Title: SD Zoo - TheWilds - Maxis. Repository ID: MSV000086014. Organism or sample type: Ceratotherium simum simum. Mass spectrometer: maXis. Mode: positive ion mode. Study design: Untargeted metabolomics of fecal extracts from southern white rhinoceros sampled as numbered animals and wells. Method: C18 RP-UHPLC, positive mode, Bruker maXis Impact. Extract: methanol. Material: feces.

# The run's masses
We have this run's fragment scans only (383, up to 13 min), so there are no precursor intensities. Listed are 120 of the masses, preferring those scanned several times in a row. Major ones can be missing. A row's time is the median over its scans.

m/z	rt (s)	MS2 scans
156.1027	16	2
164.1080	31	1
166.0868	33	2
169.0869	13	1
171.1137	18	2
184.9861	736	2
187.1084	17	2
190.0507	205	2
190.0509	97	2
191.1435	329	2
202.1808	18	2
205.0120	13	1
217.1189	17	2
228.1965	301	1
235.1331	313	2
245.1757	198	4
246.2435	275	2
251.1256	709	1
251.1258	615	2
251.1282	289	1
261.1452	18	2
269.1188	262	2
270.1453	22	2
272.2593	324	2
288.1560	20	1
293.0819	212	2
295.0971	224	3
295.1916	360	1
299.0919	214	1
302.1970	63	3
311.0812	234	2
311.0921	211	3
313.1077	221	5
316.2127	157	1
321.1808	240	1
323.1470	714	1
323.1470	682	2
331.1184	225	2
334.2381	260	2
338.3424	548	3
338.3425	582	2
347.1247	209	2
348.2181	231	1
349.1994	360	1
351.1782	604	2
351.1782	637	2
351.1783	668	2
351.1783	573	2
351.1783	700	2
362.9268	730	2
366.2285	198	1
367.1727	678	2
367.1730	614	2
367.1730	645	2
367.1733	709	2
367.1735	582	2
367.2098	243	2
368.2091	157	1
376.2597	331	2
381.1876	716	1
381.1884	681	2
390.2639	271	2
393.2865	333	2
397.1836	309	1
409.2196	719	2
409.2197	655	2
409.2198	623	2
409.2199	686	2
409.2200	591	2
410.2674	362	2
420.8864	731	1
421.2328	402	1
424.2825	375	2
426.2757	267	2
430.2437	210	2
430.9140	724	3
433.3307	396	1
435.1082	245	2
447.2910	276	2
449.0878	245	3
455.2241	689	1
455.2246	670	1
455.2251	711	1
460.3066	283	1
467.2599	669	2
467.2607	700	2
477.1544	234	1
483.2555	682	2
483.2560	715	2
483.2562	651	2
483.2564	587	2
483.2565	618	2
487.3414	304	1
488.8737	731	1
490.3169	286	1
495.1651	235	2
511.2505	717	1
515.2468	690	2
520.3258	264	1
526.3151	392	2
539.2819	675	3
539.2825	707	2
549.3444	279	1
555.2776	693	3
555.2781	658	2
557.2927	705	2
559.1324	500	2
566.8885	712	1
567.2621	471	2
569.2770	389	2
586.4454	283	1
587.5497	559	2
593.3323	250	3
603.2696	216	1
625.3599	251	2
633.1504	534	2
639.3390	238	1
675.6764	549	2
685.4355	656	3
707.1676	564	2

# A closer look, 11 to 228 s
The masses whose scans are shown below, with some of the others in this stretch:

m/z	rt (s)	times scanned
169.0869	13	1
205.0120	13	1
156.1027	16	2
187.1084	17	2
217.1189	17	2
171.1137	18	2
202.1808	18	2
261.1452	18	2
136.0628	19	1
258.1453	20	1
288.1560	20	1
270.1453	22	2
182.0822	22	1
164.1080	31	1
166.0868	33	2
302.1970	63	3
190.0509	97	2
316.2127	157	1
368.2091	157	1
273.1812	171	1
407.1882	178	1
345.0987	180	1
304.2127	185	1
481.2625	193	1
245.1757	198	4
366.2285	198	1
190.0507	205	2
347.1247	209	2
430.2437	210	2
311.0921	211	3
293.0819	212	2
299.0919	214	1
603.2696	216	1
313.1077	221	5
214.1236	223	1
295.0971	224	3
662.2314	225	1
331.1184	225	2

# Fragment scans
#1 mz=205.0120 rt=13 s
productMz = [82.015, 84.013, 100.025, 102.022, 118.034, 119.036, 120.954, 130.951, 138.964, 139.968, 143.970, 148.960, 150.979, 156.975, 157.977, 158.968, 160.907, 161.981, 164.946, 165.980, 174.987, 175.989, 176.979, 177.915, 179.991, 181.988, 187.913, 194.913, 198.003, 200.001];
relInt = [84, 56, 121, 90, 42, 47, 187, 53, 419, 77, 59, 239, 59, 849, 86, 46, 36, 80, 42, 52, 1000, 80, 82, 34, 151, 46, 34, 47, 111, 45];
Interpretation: Likely inorganic or metal-containing ion. (p = 0.80)

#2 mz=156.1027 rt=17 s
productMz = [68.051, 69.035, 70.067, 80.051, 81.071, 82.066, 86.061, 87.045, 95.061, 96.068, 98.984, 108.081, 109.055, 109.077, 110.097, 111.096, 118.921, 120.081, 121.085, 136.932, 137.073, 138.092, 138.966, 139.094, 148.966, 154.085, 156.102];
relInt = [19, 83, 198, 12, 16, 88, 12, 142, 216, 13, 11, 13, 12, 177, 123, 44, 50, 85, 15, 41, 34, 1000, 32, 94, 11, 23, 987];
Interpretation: Ion C8H14NO2+, likely [M+H]+ of C8H13NO2; structure open. (p = 0.99).
Chance of each structure for C8H13NO2 [M+H]+: 32% Laburninic acid, O=C(O)C1CCN2CCCC12 | 68% other
Assigned peaks: 69.035 = C4H5O+ (C4H9NO lost) | 70.067 = C4H8N+ (C4H6O2 lost) | 82.066 = C5H8N+ (C3H6O2 lost) | 87.045 = C4H7O2+ (C4H7N lost) | 110.097 = C7H12N+ (CH2O2 lost) | 120.081 = C8H10N+ (2 H2O lost) | 138.092 = C8H12NO+ (H2O lost) | 156.102 = precursor

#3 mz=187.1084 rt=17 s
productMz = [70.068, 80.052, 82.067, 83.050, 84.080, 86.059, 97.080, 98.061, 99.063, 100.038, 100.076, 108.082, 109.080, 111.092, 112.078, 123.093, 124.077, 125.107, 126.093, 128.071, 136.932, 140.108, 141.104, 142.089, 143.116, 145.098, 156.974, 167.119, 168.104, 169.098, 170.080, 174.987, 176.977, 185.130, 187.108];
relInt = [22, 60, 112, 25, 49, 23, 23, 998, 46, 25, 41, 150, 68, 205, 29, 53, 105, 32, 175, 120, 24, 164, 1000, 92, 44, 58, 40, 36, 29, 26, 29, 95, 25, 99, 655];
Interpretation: Composition C8H15N2O3+; not identified further. (p = 0.98).
Assigned peaks: 82.067 = C5H8N+ | 84.080 = C5H10N+ | 98.061 = C5H8NO+ (C3H7NO2 lost) | 100.076 = C5H10NO+ (C3H5NO2 lost) | 108.082 = C7H10N+ (CH5NO3 lost) | 111.092 = C6H11N2+ (C2H4O3 lost) | 123.093 = C7H11N2+ (CH2O2 + H2O lost) | 124.077 = C7H10NO+ (CH5NO2 lost) | 126.093 = C7H12NO+ (CH3NO2 lost) | 128.071 = C6H10NO2+ (C2H5NO lost) | 141.104 = C7H13N2O+ (CH2O2 lost) | 142.089 = C7H12NO2+ (CH3NO lost) | 145.098 = C6H13N2O2+ (C2H2O lost) | 187.108 = precursor

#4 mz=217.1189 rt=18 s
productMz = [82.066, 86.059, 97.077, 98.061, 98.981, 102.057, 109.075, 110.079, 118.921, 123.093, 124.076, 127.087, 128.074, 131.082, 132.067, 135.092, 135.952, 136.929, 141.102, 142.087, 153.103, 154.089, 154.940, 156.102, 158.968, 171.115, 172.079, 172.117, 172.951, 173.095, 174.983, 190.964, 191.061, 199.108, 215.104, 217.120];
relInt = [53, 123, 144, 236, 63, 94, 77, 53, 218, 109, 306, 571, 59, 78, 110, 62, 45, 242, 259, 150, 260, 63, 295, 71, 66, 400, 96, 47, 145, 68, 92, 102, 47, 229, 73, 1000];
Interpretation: Composition C9H17N2O4+; not identified further. (p = 0.98).
Assigned peaks: 82.066 = C5H8N+ | 86.059 = C4H8NO+ | 97.077 = C5H9N2+ | 98.061 = C5H8NO+ | 102.057 = C4H8NO2+ | 109.075 = C6H9N2+ | 123.093 = C7H11N2+ (C2H6O4 lost) | 124.076 = C7H10NO+ (C2H7NO3 lost) | 127.087 = C6H11N2O+ (C3H6O3 lost) | 131.082 = C5H11N2O2+ (C4H6O2 lost) | 132.067 = C5H10NO3+ (C4H7NO lost) | 135.092 = C8H11N2+ | 141.102 = C7H13N2O+ (C2H4O3 lost) | 142.087 = C7H12NO2+ (C2H5NO2 lost) | 153.103 = C8H13N2O+ (CH2O2 + H2O lost) | 156.102 = C8H14NO2+ (CH3NO2 lost) | 171.115 = C8H15N2O2+ (CH2O2 lost) | 173.095 = C7H13N2O3+ (C2H4O lost) | 199.108 = C9H15N2O3+ (H2O lost) | 217.120 = precursor

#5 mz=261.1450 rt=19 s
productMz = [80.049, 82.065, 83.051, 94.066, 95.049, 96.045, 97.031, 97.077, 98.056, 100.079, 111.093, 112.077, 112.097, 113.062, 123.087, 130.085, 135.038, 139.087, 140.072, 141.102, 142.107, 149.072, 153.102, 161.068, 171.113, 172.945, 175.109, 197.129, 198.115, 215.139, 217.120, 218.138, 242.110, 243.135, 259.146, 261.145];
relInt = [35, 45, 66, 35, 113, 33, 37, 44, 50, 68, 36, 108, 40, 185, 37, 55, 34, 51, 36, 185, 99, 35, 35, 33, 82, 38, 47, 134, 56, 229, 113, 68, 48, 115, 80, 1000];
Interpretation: Best ion formula, uncertain: C11H21N2O5+. (p = 0.54).
Assigned peaks: 80.049 = C5H6N+ | 82.065 = C5H8N+ | 83.051 = C5H7O+ | 94.066 = C6H8N+ | 95.049 = C6H7O+ | 96.045 = C5H6NO+ | 97.031 = C5H5O2+ | 97.077 = C5H9N2+ | 111.093 = C6H11N2+ | 112.077 = C6H10NO+ | 113.062 = C6H9O2+ | 130.085 = C6H12NO2+ | 139.087 = C7H11N2O+ | 140.072 = C7H10NO2+ | 141.102 = C7H13N2O+ | 149.072 = C8H9N2O+ | 153.102 = C8H13N2O+ | 171.113 = C8H15N2O2+ (C3H6O3 lost) | 175.109 = C7H15N2O3+ (C4H6O2 lost) | 197.129 = C10H17N2O2+ (CH2O2 + H2O lost) | 198.115 = C10H16NO3+ (CH5NO2 lost) | 215.139 = C10H19N2O3+ (CH2O2 lost) | 217.120 = C9H17N2O4+ (C2H4O lost) | 218.138 = C10H20NO4+ (HNCO lost) | 243.135 = C11H19N2O4+ (H2O lost) | 261.145 = precursor

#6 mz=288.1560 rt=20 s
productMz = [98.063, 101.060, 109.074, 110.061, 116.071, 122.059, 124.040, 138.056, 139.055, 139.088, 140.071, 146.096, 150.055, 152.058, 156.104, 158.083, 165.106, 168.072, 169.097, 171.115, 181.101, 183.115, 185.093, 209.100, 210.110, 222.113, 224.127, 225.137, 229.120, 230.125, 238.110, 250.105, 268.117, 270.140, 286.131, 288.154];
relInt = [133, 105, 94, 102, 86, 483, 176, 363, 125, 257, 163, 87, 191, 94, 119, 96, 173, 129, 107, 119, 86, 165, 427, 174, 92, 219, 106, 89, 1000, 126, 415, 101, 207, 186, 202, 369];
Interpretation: Best ion formula, uncertain: C12H22N3O5+. Another ion of the same compound would help confirm this. (p = 0.72).
Assigned peaks: 101.060 = C5H9O2+ | 110.061 = C6H8NO+ | 116.071 = C5H10NO2+ | 122.059 = C7H8NO+ | 124.040 = C6H6NO2+ | 138.056 = C7H8NO2+ | 139.055 = C11H7+ | 139.088 = C7H11N2O+ | 140.071 = C7H10NO2+ | 146.096 = C10H12N+ | 150.055 = C8H8NO2+ | 152.058 = C4H10NO5+ | 156.104 = C8H14NO2+ | 158.083 = C7H12NO3+ | 169.097 = C8H13N2O2+ | 171.115 = C8H15N2O2+ | 183.115 = C9H15N2O2+ | 185.093 = C8H13N2O3+ | 210.110 = C6H16N3O5+ (C6H6 lost) | 224.127 = C7H18N3O5+ (C5H4 lost) | 229.120 = C10H17N2O4+ (C2H5NO lost) | 288.154 = precursor

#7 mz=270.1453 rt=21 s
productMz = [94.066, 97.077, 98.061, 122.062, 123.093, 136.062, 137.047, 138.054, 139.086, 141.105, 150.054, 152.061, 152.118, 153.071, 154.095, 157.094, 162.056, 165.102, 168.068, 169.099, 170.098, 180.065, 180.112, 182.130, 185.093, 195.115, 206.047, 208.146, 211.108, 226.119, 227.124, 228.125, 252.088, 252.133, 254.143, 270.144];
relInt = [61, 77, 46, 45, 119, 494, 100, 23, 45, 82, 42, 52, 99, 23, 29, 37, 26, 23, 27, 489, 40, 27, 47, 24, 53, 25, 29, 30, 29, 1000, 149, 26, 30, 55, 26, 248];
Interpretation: Best ion formula, uncertain: C12H20N3O4+. (p = 0.76).
Assigned peaks: 94.066 = C6H8N+ | 97.077 = C5H9N2+ | 98.061 = C5H8NO+ | 122.062 = C7H8NO+ | 123.093 = C7H11N2+ | 136.062 = C4H10NO4+ | 139.086 = C7H11N2O+ | 141.105 = C7H13N2O+ | 150.054 = C8H8NO2+ | 152.118 = C8H14N3+ | 169.099 = C8H13N2O2+ | 185.093 = C8H13N2O3+ (C4H7NO lost) | 226.119 = C10H16N3O3+ (C2H4O lost) | 252.133 = C12H18N3O3+ (H2O lost) | 270.144 = precursor

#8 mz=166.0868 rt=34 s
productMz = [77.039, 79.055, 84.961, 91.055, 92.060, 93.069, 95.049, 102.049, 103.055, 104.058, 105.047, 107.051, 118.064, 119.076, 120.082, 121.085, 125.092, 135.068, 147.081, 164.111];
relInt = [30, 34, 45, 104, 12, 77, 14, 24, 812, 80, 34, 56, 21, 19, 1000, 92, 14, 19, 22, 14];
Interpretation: Phenylalanine, C9H11NO2, [M+H]+, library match (level 2). SMILES NC(Cc1ccccc1)C(=O)O. Class: Organic acids and derivatives / Carboxylic acids and derivatives.
Assigned peaks: 79.055 = C6H7+ from *c1ccccc1 | 91.055 = C7H7+ benzyl/tropylium | 93.069 = C7H9+ from *Cc1ccccc1 | 95.049 = C6H7O+ (C3H5NO lost) | 103.055 = C8H7+ (CH5NO2 lost) | 107.051 = C7H7O+ (C2H5NO lost) | 118.064 = C8H8N+ (CH4O2 lost) | 120.082 = C8H10N+ phenylalanine immonium

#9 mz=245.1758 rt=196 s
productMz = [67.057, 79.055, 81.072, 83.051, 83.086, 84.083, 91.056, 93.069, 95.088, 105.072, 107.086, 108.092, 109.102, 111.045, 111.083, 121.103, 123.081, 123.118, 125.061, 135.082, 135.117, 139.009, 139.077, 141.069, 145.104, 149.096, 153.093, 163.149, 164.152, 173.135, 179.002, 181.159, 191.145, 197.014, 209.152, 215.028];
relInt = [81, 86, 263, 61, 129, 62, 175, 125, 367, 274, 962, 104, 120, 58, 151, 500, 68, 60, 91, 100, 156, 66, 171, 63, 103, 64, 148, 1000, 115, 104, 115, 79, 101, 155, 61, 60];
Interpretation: Ion C13H25O4+, likely [M+H]+ of C13H24O4; structure open. (p = 0.92).
Assigned peaks: 67.057 = C5H7+ | 79.055 = C6H7+ | 81.072 = C6H9+ | 83.051 = C5H7O+ | 83.086 = C6H11+ | 91.056 = C7H7+ | 93.069 = C7H9+ | 95.088 = C7H11+ | 105.072 = C8H9+ | 107.086 = C8H11+ | 109.102 = C8H13+ | 111.045 = C6H7O2+ | 111.083 = C7H11O+ | 121.103 = C9H13+ | 123.081 = C8H11O+ | 123.118 = C9H15+ | 125.061 = C7H9O2+ | 135.117 = C10H15+ | 145.104 = C11H13+ | 149.096 = C10H13O+ | 163.149 = C12H19+ | 173.135 = C13H17+ | 181.159 = C12H21O+ (CH2O2 + H2O lost) | 191.145 = C13H19O+ (3 H2O lost)

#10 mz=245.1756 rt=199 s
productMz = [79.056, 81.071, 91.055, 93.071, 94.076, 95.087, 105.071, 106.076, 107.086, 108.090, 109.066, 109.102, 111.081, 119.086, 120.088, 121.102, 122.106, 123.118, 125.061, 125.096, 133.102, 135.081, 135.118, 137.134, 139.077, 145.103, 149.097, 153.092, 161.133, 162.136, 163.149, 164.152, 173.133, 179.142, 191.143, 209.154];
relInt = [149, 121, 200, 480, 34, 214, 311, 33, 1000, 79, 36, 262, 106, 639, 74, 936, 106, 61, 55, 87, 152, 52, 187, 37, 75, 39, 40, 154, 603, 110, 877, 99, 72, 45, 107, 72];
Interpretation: Ion C13H25O4+, likely [M+H]+ of C13H24O4; structure open. (p = 0.95). Likely class: Prenol lipids.
Assigned peaks: 79.056 = C6H7+ | 81.071 = C6H9+ | 91.055 = C7H7+ | 93.071 = C7H9+ | 95.087 = C7H11+ | 105.071 = C8H9+ | 107.086 = C8H11+ | 109.102 = C8H13+ | 111.081 = C7H11O+ | 119.086 = C9H11+ | 121.102 = C9H13+ | 123.118 = C9H15+ | 125.061 = C7H9O2+ | 125.096 = C8H13O+ | 133.102 = C10H13+ | 135.118 = C10H15+ | 161.133 = C12H17+ | 163.149 = C12H19+ | 173.133 = C13H17+ | 191.143 = C13H19O+ (3 H2O lost) | 209.154 = C13H21O2+ (2 H2O lost)

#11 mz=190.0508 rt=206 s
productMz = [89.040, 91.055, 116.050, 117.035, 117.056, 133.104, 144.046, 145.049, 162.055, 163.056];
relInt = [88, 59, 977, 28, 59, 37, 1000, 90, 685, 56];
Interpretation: Kynurenic acid, C10H7NO3, [M+H]+, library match (level 2). SMILES c1cccc2nc(C(=O)O)cc(O)c12 A positional isomer or stereoisomer could give the same spectrum. Class: Quinolines and derivatives.
Assigned peaks: 89.040 = C7H5+ | 116.050 = C8H6N+ (C2H2O3 lost) | 144.046 = C9H6NO+ (CH2O2 lost) | 162.055 = C9H8NO2+ (CO lost)

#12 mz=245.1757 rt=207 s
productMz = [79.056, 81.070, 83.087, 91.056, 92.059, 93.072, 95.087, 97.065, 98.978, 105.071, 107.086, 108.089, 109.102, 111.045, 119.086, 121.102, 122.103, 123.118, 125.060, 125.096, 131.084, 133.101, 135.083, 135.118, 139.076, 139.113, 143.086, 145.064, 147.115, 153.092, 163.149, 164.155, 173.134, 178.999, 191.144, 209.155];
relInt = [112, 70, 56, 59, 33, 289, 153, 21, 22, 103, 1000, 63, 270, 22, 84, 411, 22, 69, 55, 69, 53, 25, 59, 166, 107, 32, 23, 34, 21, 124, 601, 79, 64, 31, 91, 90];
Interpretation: Composition C13H25O4+; not identified further. (p = 1.00). Likely class: Prenol lipids.
Assigned peaks: 79.056 = C6H7+ | 81.070 = C6H9+ | 83.087 = C6H11+ | 91.056 = C7H7+ | 93.072 = C7H9+ | 95.087 = C7H11+ | 105.071 = C8H9+ | 107.086 = C8H11+ | 109.102 = C8H13+ | 119.086 = C9H11+ | 121.102 = C9H13+ | 123.118 = C9H15+ | 125.060 = C7H9O2+ | 125.096 = C8H13O+ | 135.118 = C10H15+ | 163.149 = C12H19+ | 173.134 = C13H17+ | 191.144 = C13H19O+ (3 H2O lost) | 209.155 = C13H21O2+ (2 H2O lost)

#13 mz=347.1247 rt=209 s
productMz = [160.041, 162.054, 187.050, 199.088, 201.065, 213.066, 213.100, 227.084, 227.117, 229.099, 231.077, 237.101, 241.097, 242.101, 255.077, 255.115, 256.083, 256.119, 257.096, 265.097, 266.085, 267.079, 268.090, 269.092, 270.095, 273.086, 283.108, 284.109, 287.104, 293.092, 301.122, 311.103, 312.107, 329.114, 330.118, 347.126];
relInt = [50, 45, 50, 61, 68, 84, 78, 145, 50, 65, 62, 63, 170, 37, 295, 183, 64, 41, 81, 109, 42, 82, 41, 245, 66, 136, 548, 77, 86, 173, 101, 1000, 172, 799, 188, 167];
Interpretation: Ion C17H19N2O6+, likely [M+H]+ of C17H18N2O6; structure open. (p = 0.94).
Assigned peaks: 160.041 = C9H6NO2+ | 187.050 = C10H7N2O2+ | 199.088 = C12H11N2O+ | 213.066 = C12H9N2O2+ | 227.084 = C13H11N2O2+ | 229.099 = C13H13N2O2+ | 231.077 = C12H11N2O3+ | 241.097 = C14H13N2O2+ | 255.077 = C14H11N2O3+ (C3H8O3 lost) | 255.115 = C15H15N2O2+ (C2H4O4 lost) | 257.096 = C14H13N2O3+ (C3H6O3 lost) | 265.097 = C16H13N2O2+ | 266.085 = C16H12NO3+ | 267.079 = C15H11N2O3+ | 269.092 = C15H13N2O3+ (C2H6O3 lost) | 273.086 = C14H13N2O4+ (C3H6O2 lost) | 283.108 = C16H15N2O3+ (CH2O2 + H2O lost) | 287.104 = C15H15N2O4+ (C2H4O2 lost) | 293.092 = C17H13N2O3+ (3 H2O lost) | 301.122 = C16H17N2O4+ (CH2O2 lost) | 311.103 = C17H15N2O4+ (2 H2O lost) | 329.114 = C17H17N2O5+ (H2O lost) | 347.126 = precursor

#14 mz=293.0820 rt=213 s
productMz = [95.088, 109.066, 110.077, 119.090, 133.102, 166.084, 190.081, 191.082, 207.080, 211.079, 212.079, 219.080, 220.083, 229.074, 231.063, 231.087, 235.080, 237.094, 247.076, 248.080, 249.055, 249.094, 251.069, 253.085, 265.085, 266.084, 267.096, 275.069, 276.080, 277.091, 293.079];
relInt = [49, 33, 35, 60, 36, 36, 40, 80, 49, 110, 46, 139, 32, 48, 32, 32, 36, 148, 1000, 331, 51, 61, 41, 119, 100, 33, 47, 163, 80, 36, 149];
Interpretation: Composition C18H13O4+; not identified further. (p = 1.00).
Chance of each structure for C18H12O4 [M+H]+: 6% 2,3-bis(4-hydroxyphenyl)cyclohexa-2,5-diene-1,4-dione, O=C1C=CC(=O)C(c2ccc(O)cc2)=C1c1ccc(O)cc1 | 4% 4,5,9-trihydroxy-2-methylbenzo[b]fluoren-10-one, Cc1cc(O)c2c(c1)C=C1C(=O)c3c(O)cccc3C(O)=C12 | 90% other
Assigned peaks: 207.080 = C15H11O+ (C3H2O3 lost) | 211.079 = C14H11O2+ (C4H2O2 lost) | 219.080 = C16H11O+ (C2H2O3 lost) | 237.094 = C16H13O2+ (C2O2 lost) | 247.076 = C17H11O2+ (CH2O2 lost) | 249.055 = C16H9O3+ (C2H4O lost) | 249.094 = C17H13O2+ (CO2 lost) | 265.085 = C17H13O3+ (CO lost) | 275.069 = C18H11O3+ (H2O lost) | 293.079 = precursor

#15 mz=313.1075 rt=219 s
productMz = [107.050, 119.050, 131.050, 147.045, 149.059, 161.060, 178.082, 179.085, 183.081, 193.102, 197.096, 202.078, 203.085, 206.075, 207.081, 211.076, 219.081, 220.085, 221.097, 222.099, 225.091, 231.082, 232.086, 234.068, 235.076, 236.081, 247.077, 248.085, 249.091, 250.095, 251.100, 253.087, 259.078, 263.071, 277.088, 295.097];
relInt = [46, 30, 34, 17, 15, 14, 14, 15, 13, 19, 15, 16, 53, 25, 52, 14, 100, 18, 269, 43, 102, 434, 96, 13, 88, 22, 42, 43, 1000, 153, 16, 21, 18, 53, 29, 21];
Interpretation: Ion C18H17O5+, likely [M+H]+ of C18H16O5; structure open. (p = 0.97).
Assigned peaks: 107.050 = C7H7O+ | 203.085 = C16H11+ | 207.081 = C15H11O+ | 219.081 = C16H11O+ (C2H6O4 lost) | 221.097 = C16H13O+ (C2H4O4 lost) | 225.091 = C15H13O2+ (C3H4O3 lost) | 231.082 = C17H11O+ | 235.076 = C16H11O2+ (C2H6O3 lost) | 247.077 = C17H11O2+ | 249.091 = C17H13O2+ (CH2O2 + H2O lost) | 263.071 = C17H11O3+

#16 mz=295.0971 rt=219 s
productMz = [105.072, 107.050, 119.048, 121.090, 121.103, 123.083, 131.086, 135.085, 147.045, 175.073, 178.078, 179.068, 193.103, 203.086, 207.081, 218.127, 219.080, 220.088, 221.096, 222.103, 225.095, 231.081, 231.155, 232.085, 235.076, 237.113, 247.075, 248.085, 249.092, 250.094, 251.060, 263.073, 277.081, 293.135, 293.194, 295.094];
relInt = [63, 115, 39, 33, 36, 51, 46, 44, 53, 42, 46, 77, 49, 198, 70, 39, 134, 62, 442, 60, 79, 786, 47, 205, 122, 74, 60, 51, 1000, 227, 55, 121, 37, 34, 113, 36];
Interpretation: Elutes with scan 15, and the two masses fit one molecule, C18H16O5, as [M+H]+ there and [M+H-H2O]+ here. That would make the ion C18H15O4+.
Assigned peaks: 105.072 = C8H9+ | 107.050 = C7H7O+ | 131.086 = C10H11+ | 147.045 = C9H7O2+ | 193.103 = C15H13+ | 203.086 = C16H11+ (C2H4O4 lost) | 207.081 = C15H11O+ (C3H4O3 lost) | 219.080 = C16H11O+ (C2H4O3 lost) | 221.096 = C16H13O+ (C2H2O3 lost) | 231.081 = C17H11O+ (CH2O2 + H2O lost) | 235.076 = C16H11O2+ (C2H4O2 lost) | 247.075 = C17H11O2+ (CH4O2 lost) | 249.092 = C17H13O2+ (CH2O2 lost) | 263.073 = C17H11O3+ (CH4O lost)

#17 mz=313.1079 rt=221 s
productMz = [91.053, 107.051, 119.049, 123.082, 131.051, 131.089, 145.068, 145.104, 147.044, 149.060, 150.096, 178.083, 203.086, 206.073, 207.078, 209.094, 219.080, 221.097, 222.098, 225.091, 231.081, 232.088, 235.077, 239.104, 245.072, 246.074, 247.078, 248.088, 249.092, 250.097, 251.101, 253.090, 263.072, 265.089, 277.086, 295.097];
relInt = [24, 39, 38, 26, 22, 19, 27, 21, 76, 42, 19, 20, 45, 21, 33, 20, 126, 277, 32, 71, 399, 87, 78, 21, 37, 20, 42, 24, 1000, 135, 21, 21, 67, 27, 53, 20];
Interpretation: Ion C18H17O5+, likely [M+H]+ of C18H16O5; structure open. (p = 0.95).
Assigned peaks: 147.044 = C9H7O2+ | 149.060 = C9H9O2+ | 203.086 = C16H11+ | 219.080 = C16H11O+ (C2H6O4 lost) | 221.097 = C16H13O+ (C2H4O4 lost) | 225.091 = C15H13O2+ (C3H4O3 lost) | 231.081 = C17H11O+ | 235.077 = C16H11O2+ (C2H6O3 lost) | 247.078 = C17H11O2+ | 249.092 = C17H13O2+ (CH2O2 + H2O lost) | 263.072 = C17H11O3+ | 277.086 = C18H13O3+ (2 H2O lost)

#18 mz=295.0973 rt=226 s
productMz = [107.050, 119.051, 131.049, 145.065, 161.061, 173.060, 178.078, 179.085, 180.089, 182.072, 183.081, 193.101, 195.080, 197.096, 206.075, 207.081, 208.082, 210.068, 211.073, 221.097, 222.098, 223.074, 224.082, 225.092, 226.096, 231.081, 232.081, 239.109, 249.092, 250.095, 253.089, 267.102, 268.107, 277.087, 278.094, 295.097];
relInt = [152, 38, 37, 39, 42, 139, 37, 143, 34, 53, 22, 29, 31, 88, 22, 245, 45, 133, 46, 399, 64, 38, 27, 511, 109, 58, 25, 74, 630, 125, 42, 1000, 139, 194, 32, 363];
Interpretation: Elutes with scan 15, and the two masses fit one molecule, C18H16O5, as [M+H]+ there and [M+H-H2O]+ here. That would make the ion C18H15O4+.
Assigned peaks: 107.050 = C7H7O+ | 161.061 = C10H9O2+ | 173.060 = C11H9O2+ | 179.085 = C14H11+ | 197.096 = C14H13O+ (C4H2O3 lost) | 207.081 = C15H11O+ (C3H4O3 lost) | 221.097 = C16H13O+ (C2H2O3 lost) | 225.092 = C15H13O2+ (C3H2O2 lost) | 231.081 = C17H11O+ (CH2O2 + H2O lost) | 239.109 = C16H15O2+ (C2O2 lost) | 249.092 = C17H13O2+ (CH2O2 lost) | 253.089 = C16H13O3+ (C2H2O lost) | 267.102 = C17H15O3+ (CO lost) | 277.087 = C18H13O3+ (H2O lost) | 295.097 = precursor

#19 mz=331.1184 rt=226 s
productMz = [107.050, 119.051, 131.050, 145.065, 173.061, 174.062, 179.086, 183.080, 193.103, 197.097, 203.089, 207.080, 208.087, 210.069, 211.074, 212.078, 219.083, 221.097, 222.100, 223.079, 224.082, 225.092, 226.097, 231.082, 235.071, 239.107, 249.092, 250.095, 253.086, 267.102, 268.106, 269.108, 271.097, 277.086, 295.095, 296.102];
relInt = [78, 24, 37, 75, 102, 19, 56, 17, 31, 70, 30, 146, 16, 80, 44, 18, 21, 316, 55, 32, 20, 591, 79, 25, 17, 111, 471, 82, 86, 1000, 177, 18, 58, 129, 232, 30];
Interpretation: Ion C18H19O6+, likely [M+H]+ of C18H18O6; structure open. (p = 1.00).
Assigned peaks: 107.050 = C7H7O+ | 145.065 = C10H9O+ | 173.061 = C11H9O2+ | 179.086 = C14H11+ | 197.097 = C14H13O+ | 207.080 = C15H11O+ | 221.097 = C16H13O+ | 225.092 = C15H13O2+ | 239.107 = C16H15O2+ (C2H4O4 lost) | 249.092 = C17H13O2+ | 253.086 = C16H13O3+ (C2H6O3 lost) | 267.102 = C17H15O3+ (CH2O2 + H2O lost) | 271.097 = C16H15O4+ (C2H4O2 lost) | 277.086 = C18H13O3+ (3 H2O lost) | 295.095 = C18H15O4+ (2 H2O lost)

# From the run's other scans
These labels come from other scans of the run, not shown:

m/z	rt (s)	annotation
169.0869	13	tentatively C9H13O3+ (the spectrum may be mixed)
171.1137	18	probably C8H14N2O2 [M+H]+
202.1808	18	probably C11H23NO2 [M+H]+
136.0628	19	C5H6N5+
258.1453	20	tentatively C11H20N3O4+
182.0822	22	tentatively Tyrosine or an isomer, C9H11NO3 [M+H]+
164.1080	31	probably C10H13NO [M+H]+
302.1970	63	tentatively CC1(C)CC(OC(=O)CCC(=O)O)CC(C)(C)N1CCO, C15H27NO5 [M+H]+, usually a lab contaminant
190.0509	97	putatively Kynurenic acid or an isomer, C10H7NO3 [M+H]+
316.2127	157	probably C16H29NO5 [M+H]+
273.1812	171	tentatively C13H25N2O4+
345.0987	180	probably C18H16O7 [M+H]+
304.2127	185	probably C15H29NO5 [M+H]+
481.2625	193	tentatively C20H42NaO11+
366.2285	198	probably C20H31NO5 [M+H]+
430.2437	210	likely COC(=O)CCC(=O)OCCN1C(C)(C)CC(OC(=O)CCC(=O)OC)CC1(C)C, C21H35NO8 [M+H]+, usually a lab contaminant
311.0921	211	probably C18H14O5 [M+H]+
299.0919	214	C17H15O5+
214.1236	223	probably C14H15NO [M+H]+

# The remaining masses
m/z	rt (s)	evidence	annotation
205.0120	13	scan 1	probably an inorganic or metal-containing ion
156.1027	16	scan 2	probably C8H13NO2 [M+H]+
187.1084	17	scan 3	C8H15N2O3+
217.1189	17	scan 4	C9H17N2O4+
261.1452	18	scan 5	tentatively C11H21N2O5+
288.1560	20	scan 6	tentatively C12H22N3O5+
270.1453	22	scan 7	tentatively C12H20N3O4+
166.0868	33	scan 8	putatively Phenylalanine, C9H11NO2 [M+H]+
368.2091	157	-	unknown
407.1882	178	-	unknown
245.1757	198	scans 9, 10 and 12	probably C13H24O4 [M+H]+
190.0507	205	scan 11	putatively Kynurenic acid, C10H7NO3 [M+H]+
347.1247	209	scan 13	probably C17H18N2O6 [M+H]+
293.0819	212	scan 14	C18H13O4+
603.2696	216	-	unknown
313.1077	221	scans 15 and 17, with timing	probably [M+H-H2O]+ of the molecule that gives 331.1184 (C18H18O6)
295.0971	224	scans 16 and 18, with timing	probably [M+H-2H2O]+ of the molecule that gives 331.1184 (C18H18O6)
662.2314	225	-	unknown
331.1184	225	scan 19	probably C18H18O6 [M+H]+

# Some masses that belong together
- At 225 s, 3 masses probably come from one molecule, C18H18O6: 331.1184 [M+H]+, 313.1077 [M+H-H2O]+ and 295.0971 [M+H-2H2O]+.